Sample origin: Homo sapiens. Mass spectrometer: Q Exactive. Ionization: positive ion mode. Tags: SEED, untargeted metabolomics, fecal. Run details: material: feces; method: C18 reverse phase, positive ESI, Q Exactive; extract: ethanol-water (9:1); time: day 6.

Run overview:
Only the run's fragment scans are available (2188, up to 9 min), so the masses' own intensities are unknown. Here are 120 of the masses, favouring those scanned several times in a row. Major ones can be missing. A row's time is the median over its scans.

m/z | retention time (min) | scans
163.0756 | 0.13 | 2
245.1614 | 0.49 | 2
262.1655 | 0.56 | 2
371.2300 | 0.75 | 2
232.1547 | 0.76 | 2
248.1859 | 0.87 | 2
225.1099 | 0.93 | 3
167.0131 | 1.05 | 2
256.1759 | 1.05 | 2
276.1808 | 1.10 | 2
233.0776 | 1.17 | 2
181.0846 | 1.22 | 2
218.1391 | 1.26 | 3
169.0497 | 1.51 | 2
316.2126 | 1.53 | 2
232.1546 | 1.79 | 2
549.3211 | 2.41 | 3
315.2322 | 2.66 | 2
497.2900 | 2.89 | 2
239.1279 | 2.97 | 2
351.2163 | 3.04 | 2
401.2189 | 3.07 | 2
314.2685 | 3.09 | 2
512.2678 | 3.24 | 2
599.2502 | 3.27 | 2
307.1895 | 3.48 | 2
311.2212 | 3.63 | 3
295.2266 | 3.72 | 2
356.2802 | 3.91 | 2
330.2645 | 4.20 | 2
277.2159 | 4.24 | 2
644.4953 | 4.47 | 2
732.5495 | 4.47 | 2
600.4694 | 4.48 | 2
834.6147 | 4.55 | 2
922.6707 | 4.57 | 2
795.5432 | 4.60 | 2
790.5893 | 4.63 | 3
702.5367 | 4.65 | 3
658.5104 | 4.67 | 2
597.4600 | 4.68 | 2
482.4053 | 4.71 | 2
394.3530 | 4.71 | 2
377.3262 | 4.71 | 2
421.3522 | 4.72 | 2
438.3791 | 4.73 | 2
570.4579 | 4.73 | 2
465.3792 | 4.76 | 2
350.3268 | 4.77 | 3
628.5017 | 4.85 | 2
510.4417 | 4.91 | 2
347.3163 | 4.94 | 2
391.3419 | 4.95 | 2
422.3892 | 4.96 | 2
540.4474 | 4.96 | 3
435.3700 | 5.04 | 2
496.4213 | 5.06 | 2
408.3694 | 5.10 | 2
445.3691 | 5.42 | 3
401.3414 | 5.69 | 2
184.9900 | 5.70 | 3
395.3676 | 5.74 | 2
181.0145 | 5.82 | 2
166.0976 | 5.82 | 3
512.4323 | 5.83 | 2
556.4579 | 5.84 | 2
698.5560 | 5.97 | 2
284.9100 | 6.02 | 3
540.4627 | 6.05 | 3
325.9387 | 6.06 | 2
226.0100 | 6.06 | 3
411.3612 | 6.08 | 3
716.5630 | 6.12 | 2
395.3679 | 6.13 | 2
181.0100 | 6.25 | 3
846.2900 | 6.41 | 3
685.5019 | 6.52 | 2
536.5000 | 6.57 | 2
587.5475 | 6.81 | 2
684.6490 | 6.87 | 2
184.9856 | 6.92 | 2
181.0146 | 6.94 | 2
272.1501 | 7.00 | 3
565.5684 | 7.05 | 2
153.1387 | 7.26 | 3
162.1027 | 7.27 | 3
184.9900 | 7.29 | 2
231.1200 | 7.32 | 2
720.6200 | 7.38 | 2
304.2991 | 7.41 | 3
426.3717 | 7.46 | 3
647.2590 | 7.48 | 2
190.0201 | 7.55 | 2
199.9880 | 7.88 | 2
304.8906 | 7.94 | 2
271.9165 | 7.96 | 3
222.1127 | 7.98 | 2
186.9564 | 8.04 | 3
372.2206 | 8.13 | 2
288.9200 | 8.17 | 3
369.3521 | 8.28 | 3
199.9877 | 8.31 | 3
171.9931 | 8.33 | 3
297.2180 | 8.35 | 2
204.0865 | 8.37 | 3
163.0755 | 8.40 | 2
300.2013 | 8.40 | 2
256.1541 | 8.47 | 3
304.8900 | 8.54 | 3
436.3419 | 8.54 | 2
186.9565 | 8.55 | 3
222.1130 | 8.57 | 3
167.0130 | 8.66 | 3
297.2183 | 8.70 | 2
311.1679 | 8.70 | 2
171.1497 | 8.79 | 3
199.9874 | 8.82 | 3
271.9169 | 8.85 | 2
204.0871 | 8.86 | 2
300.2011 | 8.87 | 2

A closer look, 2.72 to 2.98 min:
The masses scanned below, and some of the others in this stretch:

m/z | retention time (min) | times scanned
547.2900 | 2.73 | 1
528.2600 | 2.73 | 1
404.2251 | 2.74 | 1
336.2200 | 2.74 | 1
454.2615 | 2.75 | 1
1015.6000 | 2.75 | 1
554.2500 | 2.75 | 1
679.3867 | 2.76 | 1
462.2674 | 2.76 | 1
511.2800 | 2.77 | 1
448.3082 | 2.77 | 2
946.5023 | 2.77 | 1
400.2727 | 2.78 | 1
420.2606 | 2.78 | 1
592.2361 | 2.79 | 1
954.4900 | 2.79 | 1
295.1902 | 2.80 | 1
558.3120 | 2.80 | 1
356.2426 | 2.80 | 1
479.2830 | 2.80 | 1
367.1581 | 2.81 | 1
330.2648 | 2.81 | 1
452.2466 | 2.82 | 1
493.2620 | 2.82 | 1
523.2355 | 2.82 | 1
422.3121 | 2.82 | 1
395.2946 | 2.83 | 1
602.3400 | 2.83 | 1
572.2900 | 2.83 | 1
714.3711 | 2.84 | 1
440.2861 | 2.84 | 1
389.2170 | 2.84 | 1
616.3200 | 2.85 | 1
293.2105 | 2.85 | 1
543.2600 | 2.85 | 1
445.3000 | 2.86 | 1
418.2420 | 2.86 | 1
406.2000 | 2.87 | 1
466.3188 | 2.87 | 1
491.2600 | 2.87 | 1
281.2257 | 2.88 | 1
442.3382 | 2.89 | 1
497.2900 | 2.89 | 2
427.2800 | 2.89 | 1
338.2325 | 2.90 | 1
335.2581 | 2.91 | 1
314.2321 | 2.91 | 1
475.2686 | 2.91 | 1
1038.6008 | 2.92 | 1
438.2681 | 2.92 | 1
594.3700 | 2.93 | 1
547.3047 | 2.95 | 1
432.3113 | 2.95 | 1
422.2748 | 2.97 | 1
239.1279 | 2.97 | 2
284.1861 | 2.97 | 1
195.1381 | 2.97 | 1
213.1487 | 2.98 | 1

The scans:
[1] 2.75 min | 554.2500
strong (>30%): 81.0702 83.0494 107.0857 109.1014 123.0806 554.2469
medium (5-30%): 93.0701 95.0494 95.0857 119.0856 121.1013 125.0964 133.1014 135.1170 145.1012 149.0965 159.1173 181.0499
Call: Small ions: 159.1173 C12H15+, 145.1012 C11H13+, 135.1170 C10H15+, 133.1014 C10H13+, 121.1013 C9H13+, 119.0856 C9H11+, 109.1014 C8H13+, 107.0857 C8H11+, 95.0857 C7H11+, 93.0701 C7H9+, 81.0702 C6H9+. No formula scored well. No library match.

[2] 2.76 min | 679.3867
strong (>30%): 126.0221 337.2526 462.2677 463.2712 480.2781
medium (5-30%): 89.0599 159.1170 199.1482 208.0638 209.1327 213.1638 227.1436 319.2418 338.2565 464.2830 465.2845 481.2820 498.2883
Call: Ion C32H59N2O11S+, likely [M+NH4]+ of C32H55NO11S; structure open. Class: Steroids and steroid derivatives. This scan alone may not settle the call.
Ranked candidates for C32H55NO11S [M+NH4]+:
CC(CCC(=O)NCCS(=O)(=O)O)C1CCC2C3C(O)CC4CC(OC5OC(CO)C(O)C(O)C5O)CCC4(C)C3CCC12C (in silico), p=0.07
CC(CCC(=O)NCCS(=O)(=O)O)C1CCC2C3C(OC4OC(CO)C(O)C(O)C4O)CC4CC(O)CCC4(C)C3CCC12C (in silico), p=0.03
something else, p=0.90
Assigned peaks:
89.0599: C4H9O2+
126.0221: C2H8NO3S+
159.1170: C12H15+
199.1482: C15H19+
208.0638: C7H14NO4S+
213.1638: C16H21+
227.1436: C16H19O+
462.2677: C22H40NO9+
464.2830: C22H42NO9+
480.2781: C22H42NO10+

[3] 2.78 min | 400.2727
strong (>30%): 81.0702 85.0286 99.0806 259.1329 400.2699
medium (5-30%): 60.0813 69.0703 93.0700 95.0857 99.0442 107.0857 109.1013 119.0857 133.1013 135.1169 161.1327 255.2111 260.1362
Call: Best ion formula, uncertain: C21H38NO6+. This scan alone may not settle the call.
Assigned peaks:
60.0813: C3H10N+
69.0703: C5H9+
81.0702: C6H9+
85.0286: C4H5O2+
93.0700: C7H9+
95.0857: C7H11+
99.0442: C5H7O2+
99.0806: C6H11O+
107.0857: C8H11+
109.1013: C8H13+
119.0857: C9H11+
133.1013: C10H13+
135.1169: C10H15+
161.1327: C12H17+
255.2111: C19H27+
400.2699: precursor

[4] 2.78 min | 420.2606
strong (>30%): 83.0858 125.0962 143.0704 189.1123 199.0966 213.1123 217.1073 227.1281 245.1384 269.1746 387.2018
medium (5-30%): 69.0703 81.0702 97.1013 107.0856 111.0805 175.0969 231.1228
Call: Ion C20H38NO8+, likely [M+NH4]+ of C20H34O8; structure open. This scan alone may not settle the call.
Assigned peaks:
69.0703: C5H9+
81.0702: C6H9+
83.0858: C6H11+
97.1013: C7H13+
107.0856: C8H11+
111.0805: C7H11O+
125.0962: C8H13O+
143.0704: C7H11O3+
175.0969: C8H15O4+
189.1123: C9H17O4+
199.0966: C10H15O4+
213.1123: C11H17O4+
217.1073: C10H17O5+
227.1281: C12H19O4+
231.1228: C11H19O5+
245.1384: C12H21O5+
269.1746: C15H25O4+

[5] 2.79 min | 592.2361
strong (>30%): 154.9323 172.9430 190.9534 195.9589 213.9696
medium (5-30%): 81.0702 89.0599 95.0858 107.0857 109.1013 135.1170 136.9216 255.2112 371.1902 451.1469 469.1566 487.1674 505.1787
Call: Small ions: 135.1170 C10H15+, 109.1013 C8H13+, 107.0857 C8H11+, 95.0858 C7H11+, 89.0599 C4H9O2+, 81.0702 C6H9+. No formula scored well. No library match.

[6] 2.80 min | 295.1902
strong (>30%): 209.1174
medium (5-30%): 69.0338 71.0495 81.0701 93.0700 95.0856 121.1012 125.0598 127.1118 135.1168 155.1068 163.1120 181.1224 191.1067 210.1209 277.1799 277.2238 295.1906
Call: Ion C17H27O4+, likely [M+H]+ of C17H26O4; structure open.
Assigned peaks:
69.0338: C4H5O+
71.0495: C4H7O+
81.0701: C6H9+
93.0700: C7H9+
95.0856: C7H11+
121.1012: C9H13+
125.0598: C7H9O2+
127.1118: C8H15O+
135.1168: C10H15+
155.1068: C9H15O2+
163.1120: C11H15O+
181.1224: C11H17O2+
191.1067: C12H15O2+
209.1174: C12H17O3+
277.1799: C17H25O3+
295.1906: precursor

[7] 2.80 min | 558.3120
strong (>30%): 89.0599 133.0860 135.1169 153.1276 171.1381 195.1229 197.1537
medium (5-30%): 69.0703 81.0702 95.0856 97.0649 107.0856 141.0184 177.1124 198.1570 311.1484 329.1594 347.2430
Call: Best ion formula, uncertain: C24H48NO13+.
Assigned peaks:
69.0703: C5H9+
81.0702: C6H9+
89.0599: C4H9O2+
95.0856: C7H11+
97.0649: C6H9O+
107.0856: C8H11+
133.0860: C6H13O3+
135.1169: C10H15+
141.0184: C6H5O4+
153.1276: C10H17O+
171.1381: C10H19O2+
177.1124: C8H17O4+
195.1229: C8H19O5+
197.1537: C12H21O2+
347.2430: C18H35O6+

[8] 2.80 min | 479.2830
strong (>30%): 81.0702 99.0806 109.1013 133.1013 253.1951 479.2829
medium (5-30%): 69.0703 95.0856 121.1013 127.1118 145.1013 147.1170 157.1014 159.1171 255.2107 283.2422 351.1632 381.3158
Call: Best ion formula, uncertain: C27H43O5S+.
Assigned peaks:
69.0703: C5H9+
81.0702: C6H9+
95.0856: C7H11+
99.0806: C6H11O+
109.1013: C8H13+
121.1013: C9H13+
127.1118: C8H15O+
133.1013: C10H13+
145.1013: C11H13+
147.1170: C11H15+
157.1014: C12H13+
159.1171: C12H15+
253.1951: C19H25+
255.2107: C19H27+
283.2422: C21H31+
351.1632: C19H27O4S+
381.3158: C27H41O+
479.2829: precursor

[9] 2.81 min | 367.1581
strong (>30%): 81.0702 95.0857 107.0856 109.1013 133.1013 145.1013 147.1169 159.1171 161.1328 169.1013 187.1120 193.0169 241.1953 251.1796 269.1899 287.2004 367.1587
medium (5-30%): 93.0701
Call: Losses from the precursor: SO3 to 287.2004. Ranked ion formulas (unconfirmed): C19H27O5S+ 0.52. Assuming C19H27O5S+: peaks explained: 287.2004 C19H27O2+, 269.1899 C19H25O+, 241.1953 C18H25+, 193.0169 C6H9O5S+, 187.1120 C13H15O+, 169.1013 C13H13+, 161.1328 C12H17+, 159.1171 C12H15+, 147.1169 C11H15+, 145.1013 C11H13+, 133.1013 C10H13+, 109.1013 C8H13+, 107.0856 C8H11+, 95.0857 C7H11+, 93.0701 C7H9+, 81.0702 C6H9+. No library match. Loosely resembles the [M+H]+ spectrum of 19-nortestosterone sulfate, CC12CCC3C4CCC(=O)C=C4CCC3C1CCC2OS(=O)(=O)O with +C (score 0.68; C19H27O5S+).

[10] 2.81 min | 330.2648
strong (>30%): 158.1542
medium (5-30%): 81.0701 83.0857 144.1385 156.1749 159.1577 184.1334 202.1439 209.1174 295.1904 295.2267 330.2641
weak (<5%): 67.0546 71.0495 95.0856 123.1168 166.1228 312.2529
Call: Ion C18H36NO4+, likely [M+H]+ of C18H35NO4; structure open.
Assigned peaks:
67.0546: C5H7+
71.0495: C4H7O+
81.0701: C6H9+
83.0857: C6H11+
123.1168: C9H15+
144.1385: C8H18NO+
156.1749: C10H22N+
158.1542: C9H20NO+
184.1334: C10H18NO2+
202.1439: C10H20NO3+
295.2267: C18H31O3+
312.2529: C18H34NO3+
330.2641: precursor

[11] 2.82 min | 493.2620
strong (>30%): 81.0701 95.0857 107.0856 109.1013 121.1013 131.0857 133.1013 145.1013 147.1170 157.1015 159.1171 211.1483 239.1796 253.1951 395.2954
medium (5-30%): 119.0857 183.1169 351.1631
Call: Small ions: 159.1171 C12H15+, 157.1015 C12H13+, 147.1170 C11H15+, 145.1013 C11H13+, 133.1013 C10H13+, 131.0857 C10H11+, 121.1013 C9H13+, 119.0857 C9H11+, 109.1013 C8H13+, 107.0856 C8H11+, 95.0857 C7H11+, 81.0701 C6H9+. Ranked ion formulas (unconfirmed): C27H41O6S+ 0.27. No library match. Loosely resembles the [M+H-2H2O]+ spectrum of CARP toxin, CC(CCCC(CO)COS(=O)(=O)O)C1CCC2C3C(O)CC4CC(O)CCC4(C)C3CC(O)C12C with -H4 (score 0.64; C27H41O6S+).

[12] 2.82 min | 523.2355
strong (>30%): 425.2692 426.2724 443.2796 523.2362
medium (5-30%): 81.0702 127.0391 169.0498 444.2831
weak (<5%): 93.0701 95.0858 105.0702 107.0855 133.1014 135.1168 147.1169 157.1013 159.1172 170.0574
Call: Losses from the precursor: SO3 to 443.2796. Small ions: 81.0702 C6H9+. No formula scored well. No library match.

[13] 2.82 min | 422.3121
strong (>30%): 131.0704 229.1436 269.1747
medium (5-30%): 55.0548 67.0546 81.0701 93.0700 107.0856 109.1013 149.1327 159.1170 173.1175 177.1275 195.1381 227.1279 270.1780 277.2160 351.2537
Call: Composition C21H44NO7+; not identified further. Class: Fatty Acyls.
Assigned peaks:
55.0548: C4H7+
67.0546: C5H7+
81.0701: C6H9+
93.0700: C7H9+
107.0856: C8H11+
109.1013: C8H13+
131.0704: C6H11O3+
149.1327: C11H17+
159.1170: C12H15+
173.1175: C9H17O3+
177.1275: C12H17O+
195.1381: C12H19O2+
227.1279: C12H19O4+
229.1436: C12H21O4+
277.2160: C18H29O2+
351.2537: C21H35O4+

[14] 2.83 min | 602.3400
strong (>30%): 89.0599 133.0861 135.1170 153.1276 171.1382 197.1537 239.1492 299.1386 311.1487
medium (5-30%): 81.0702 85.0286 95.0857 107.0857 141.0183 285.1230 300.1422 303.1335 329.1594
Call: Small ions: 135.1170 C10H15+, 107.0857 C8H11+, 95.0857 C7H11+, 89.0599 C4H9O2+, 85.0286 C4H5O2+, 81.0702 C6H9+. Often a marker: 89.0599 (polyethylene glycol unit); isomers are possible. No formula scored well. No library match.

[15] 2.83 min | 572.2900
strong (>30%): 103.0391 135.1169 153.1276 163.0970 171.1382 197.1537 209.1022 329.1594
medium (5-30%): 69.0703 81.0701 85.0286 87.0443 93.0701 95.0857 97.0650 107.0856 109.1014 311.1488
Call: Small ions: 135.1169 C10H15+, 109.1014 C8H13+, 107.0856 C8H11+, 103.0391 C4H7O3+, 95.0857 C7H11+, 93.0701 C7H9+, 87.0443 C4H7O2+, 85.0286 C4H5O2+, 81.0701 C6H9+, 69.0703 C5H9+. Ranked ion formulas (unconfirmed): C28H46NO9S+ 0.18. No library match.

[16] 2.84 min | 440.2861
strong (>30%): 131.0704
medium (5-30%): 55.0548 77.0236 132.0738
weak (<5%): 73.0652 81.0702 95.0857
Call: Best ion formula, uncertain: C20H42NO9+.
Assigned peaks:
55.0548: C4H7+
77.0236: C2H5O3+
131.0704: C6H11O3+

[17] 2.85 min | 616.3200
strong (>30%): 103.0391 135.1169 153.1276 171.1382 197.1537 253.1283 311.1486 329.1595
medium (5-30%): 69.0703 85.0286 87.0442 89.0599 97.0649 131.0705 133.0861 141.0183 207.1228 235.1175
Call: Small ions: 135.1169 C10H15+, 103.0391 C4H7O3+, 89.0599 C4H9O2+, 87.0442 C4H7O2+, 85.0286 C4H5O2+, 69.0703 C5H9+. Often a marker: 89.0599 (polyethylene glycol unit); isomers are possible. Ranked ion formulas (unconfirmed): C26H50NO15+ 0.24. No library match.

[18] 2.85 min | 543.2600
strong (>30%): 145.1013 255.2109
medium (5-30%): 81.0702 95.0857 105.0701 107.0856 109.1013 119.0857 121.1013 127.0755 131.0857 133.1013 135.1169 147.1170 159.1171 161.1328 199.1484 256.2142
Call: Best ion formula, uncertain: C27H43O9S+.
Assigned peaks:
81.0702: C6H9+
95.0857: C7H11+
105.0701: C8H9+
107.0856: C8H11+
109.1013: C8H13+
119.0857: C9H11+
121.1013: C9H13+
127.0755: C7H11O2+
131.0857: C10H11+
133.1013: C10H13+
135.1169: C10H15+
145.1013: C11H13+
147.1170: C11H15+
159.1171: C12H15+
161.1328: C12H17+
199.1484: C15H19+
255.2109: C19H27+

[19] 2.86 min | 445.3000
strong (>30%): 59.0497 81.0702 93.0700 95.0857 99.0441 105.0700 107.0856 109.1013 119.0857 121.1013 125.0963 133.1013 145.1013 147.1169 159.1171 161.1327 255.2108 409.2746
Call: Small ions: 161.1327 C12H17+, 159.1171 C12H15+, 147.1169 C11H15+, 145.1013 C11H13+, 133.1013 C10H13+, 121.1013 C9H13+, 119.0857 C9H11+, 109.1013 C8H13+, 107.0856 C8H11+, 105.0700 C8H9+, 95.0857 C7H11+, 93.0700 C7H9+, 81.0702 C6H9+, 59.0497 C3H7O+. No formula scored well. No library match.

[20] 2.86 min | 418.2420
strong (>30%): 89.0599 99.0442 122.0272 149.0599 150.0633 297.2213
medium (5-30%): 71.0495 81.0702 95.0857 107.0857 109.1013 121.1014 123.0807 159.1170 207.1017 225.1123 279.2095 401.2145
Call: Ion C20H36NO8+, likely [M+NH4]+ of C20H32O8; structure open. This scan alone may not settle the call.
Assigned peaks:
71.0495: C4H7O+
81.0702: C6H9+
89.0599: C4H9O2+
95.0857: C7H11+
99.0442: C5H7O2+
107.0857: C8H11+
109.1013: C8H13+
121.1014: C9H13+
123.0807: C8H11O+
149.0599: C9H9O2+
159.1170: C12H15+
207.1017: C12H15O3+
225.1123: C12H17O4+

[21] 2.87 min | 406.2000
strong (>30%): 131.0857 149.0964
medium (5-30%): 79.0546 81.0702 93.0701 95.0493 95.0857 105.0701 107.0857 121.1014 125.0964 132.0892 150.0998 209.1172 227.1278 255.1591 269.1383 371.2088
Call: Small ions: 131.0857 C10H11+, 121.1014 C9H13+, 107.0857 C8H11+, 105.0701 C8H9+, 95.0857 C7H11+, 93.0701 C7H9+, 81.0702 C6H9+, 79.0546 C6H7+. No formula scored well. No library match.

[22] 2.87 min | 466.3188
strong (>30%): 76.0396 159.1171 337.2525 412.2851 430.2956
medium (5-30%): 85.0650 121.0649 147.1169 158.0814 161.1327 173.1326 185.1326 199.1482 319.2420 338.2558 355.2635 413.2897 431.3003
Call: Level 3: C26H43NO6 | [M+H]+ | glycohyocholic acid or isomer | CC(CCC(=O)NCC(=O)O)C1CCC2C3C(O)C(O)C4CC(O)CCC4(C)C3CCC12C Ambiguous: glycocholic acid (CC(CCC(=O)NCC(=O)O)C1CCC2C3C(O)CC4CC(O)CCC4(C)C3CC(O)C12C) fits too.
Assigned peaks:
76.0396: C2H6NO2+
85.0650: C5H9O+
147.1169: C11H15+
158.0814: C7H12NO3+
159.1171: C12H15+
161.1327: C12H17+
173.1326: C13H17+
185.1326: C14H17+
199.1482: C15H19+
319.2420: C24H31+
337.2525: C24H33O+
355.2635: C24H35O2+
412.2851: C26H38NO3+

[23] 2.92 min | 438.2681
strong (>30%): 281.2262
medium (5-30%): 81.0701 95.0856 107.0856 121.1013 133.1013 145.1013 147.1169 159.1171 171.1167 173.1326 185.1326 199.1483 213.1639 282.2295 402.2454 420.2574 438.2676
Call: Ion C24H40NO4S+, likely [M+H]+ of C24H39NO4S; structure open. Class: Steroids and steroid derivatives.
Assigned peaks:
81.0701: C6H9+
95.0856: C7H11+
107.0856: C8H11+
121.1013: C9H13+
133.1013: C10H13+
145.1013: C11H13+
147.1169: C11H15+
159.1171: C12H15+
171.1167: C13H15+
173.1326: C13H17+
185.1326: C14H17+
199.1483: C15H19+
213.1639: C16H21+
281.2262: C21H29+
402.2454: C24H36NO2S+
420.2574: C24H38NO3S+
438.2676: precursor

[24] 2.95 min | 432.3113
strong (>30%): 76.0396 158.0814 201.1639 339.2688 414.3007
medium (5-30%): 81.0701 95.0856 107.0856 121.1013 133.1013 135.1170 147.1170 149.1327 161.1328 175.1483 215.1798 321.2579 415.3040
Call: Putatively Glycoursodeoxycholic acid (C26H43NO5, [M+H-H2O]+): CC(CCC(=O)NCC(=O)O)C1CCC2C3C(O)CC4CC(O)CCC4(C)C3CCC12C.
Assigned peaks:
76.0396: C2H6NO2+
81.0701: C6H9+
95.0856: C7H11+
107.0856: C8H11+
121.1013: C9H13+
133.1013: C10H13+
135.1170: C10H15+
147.1170: C11H15+
149.1327: C11H17+
158.0814: C7H12NO3+ (piece *C(C)CCC(=O)NCC(=O)O)
161.1328: C12H17+
175.1483: C13H19+
201.1639: C15H21+
215.1798: C16H23+
321.2579: C24H33+
339.2688: C24H35O+
414.3007: C26H40NO3+

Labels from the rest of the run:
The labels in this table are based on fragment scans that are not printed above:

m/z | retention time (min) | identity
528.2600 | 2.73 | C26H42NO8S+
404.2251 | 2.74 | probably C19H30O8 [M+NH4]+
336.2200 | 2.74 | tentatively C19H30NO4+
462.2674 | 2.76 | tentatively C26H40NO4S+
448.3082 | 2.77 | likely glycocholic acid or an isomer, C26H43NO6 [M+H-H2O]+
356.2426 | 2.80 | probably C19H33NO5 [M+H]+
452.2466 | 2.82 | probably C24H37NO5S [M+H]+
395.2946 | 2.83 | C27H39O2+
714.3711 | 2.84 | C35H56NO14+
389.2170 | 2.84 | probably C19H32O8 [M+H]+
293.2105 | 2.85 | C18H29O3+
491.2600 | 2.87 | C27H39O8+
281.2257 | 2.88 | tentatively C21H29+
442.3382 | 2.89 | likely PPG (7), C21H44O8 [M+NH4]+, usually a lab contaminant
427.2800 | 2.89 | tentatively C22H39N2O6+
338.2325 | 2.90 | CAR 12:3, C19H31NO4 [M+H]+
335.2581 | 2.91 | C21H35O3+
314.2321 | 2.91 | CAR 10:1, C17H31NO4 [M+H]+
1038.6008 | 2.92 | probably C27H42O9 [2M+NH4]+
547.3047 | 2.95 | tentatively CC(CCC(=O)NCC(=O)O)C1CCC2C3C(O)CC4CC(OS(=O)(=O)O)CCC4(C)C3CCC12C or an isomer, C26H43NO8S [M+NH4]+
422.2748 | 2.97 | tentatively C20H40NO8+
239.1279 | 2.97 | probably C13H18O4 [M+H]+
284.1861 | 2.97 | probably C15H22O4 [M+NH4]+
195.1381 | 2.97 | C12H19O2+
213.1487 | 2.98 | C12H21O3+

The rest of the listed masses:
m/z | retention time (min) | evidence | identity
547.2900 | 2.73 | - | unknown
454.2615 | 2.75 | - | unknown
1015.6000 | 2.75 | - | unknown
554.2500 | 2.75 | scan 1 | unknown
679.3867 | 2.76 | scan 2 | probably C32H55NO11S [M+NH4]+
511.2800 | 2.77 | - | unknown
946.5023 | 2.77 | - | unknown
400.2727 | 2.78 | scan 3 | tentatively C21H38NO6+
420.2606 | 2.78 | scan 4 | probably C20H34O8 [M+NH4]+
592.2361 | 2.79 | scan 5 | unknown
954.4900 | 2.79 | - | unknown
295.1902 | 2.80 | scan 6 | probably C17H26O4 [M+H]+
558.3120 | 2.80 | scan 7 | tentatively C24H48NO13+
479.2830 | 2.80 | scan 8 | tentatively C27H43O5S+
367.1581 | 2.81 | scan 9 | unknown
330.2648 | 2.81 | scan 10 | probably C18H35NO4 [M+H]+
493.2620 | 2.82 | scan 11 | unknown
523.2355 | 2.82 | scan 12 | unknown
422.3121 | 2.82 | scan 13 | C21H44NO7+
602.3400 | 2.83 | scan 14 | unknown
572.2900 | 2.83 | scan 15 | unknown
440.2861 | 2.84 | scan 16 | tentatively C20H42NO9+
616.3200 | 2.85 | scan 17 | unknown
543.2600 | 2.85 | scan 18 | tentatively C27H43O9S+
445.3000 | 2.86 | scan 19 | unknown
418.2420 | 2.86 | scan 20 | probably C20H32O8 [M+NH4]+
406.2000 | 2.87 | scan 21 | unknown
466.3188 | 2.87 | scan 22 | tentatively glycohyocholic acid or an isomer, C26H43NO6 [M+H]+
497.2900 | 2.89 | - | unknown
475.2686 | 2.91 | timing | probably [M+H-2H2O]+ of the molecule that gives 1038.6008 (C27H42O9)
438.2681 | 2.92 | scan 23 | probably C24H39NO4S [M+H]+
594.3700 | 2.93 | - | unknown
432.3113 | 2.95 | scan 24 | putatively Glycoursodeoxycholic acid, C26H43NO5 [M+H-H2O]+

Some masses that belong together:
- At 2.92 min, 2 masses probably come from one molecule, C27H42O9: 1038.6008 [2M+NH4]+ and 475.2686 [M+H-2H2O]+.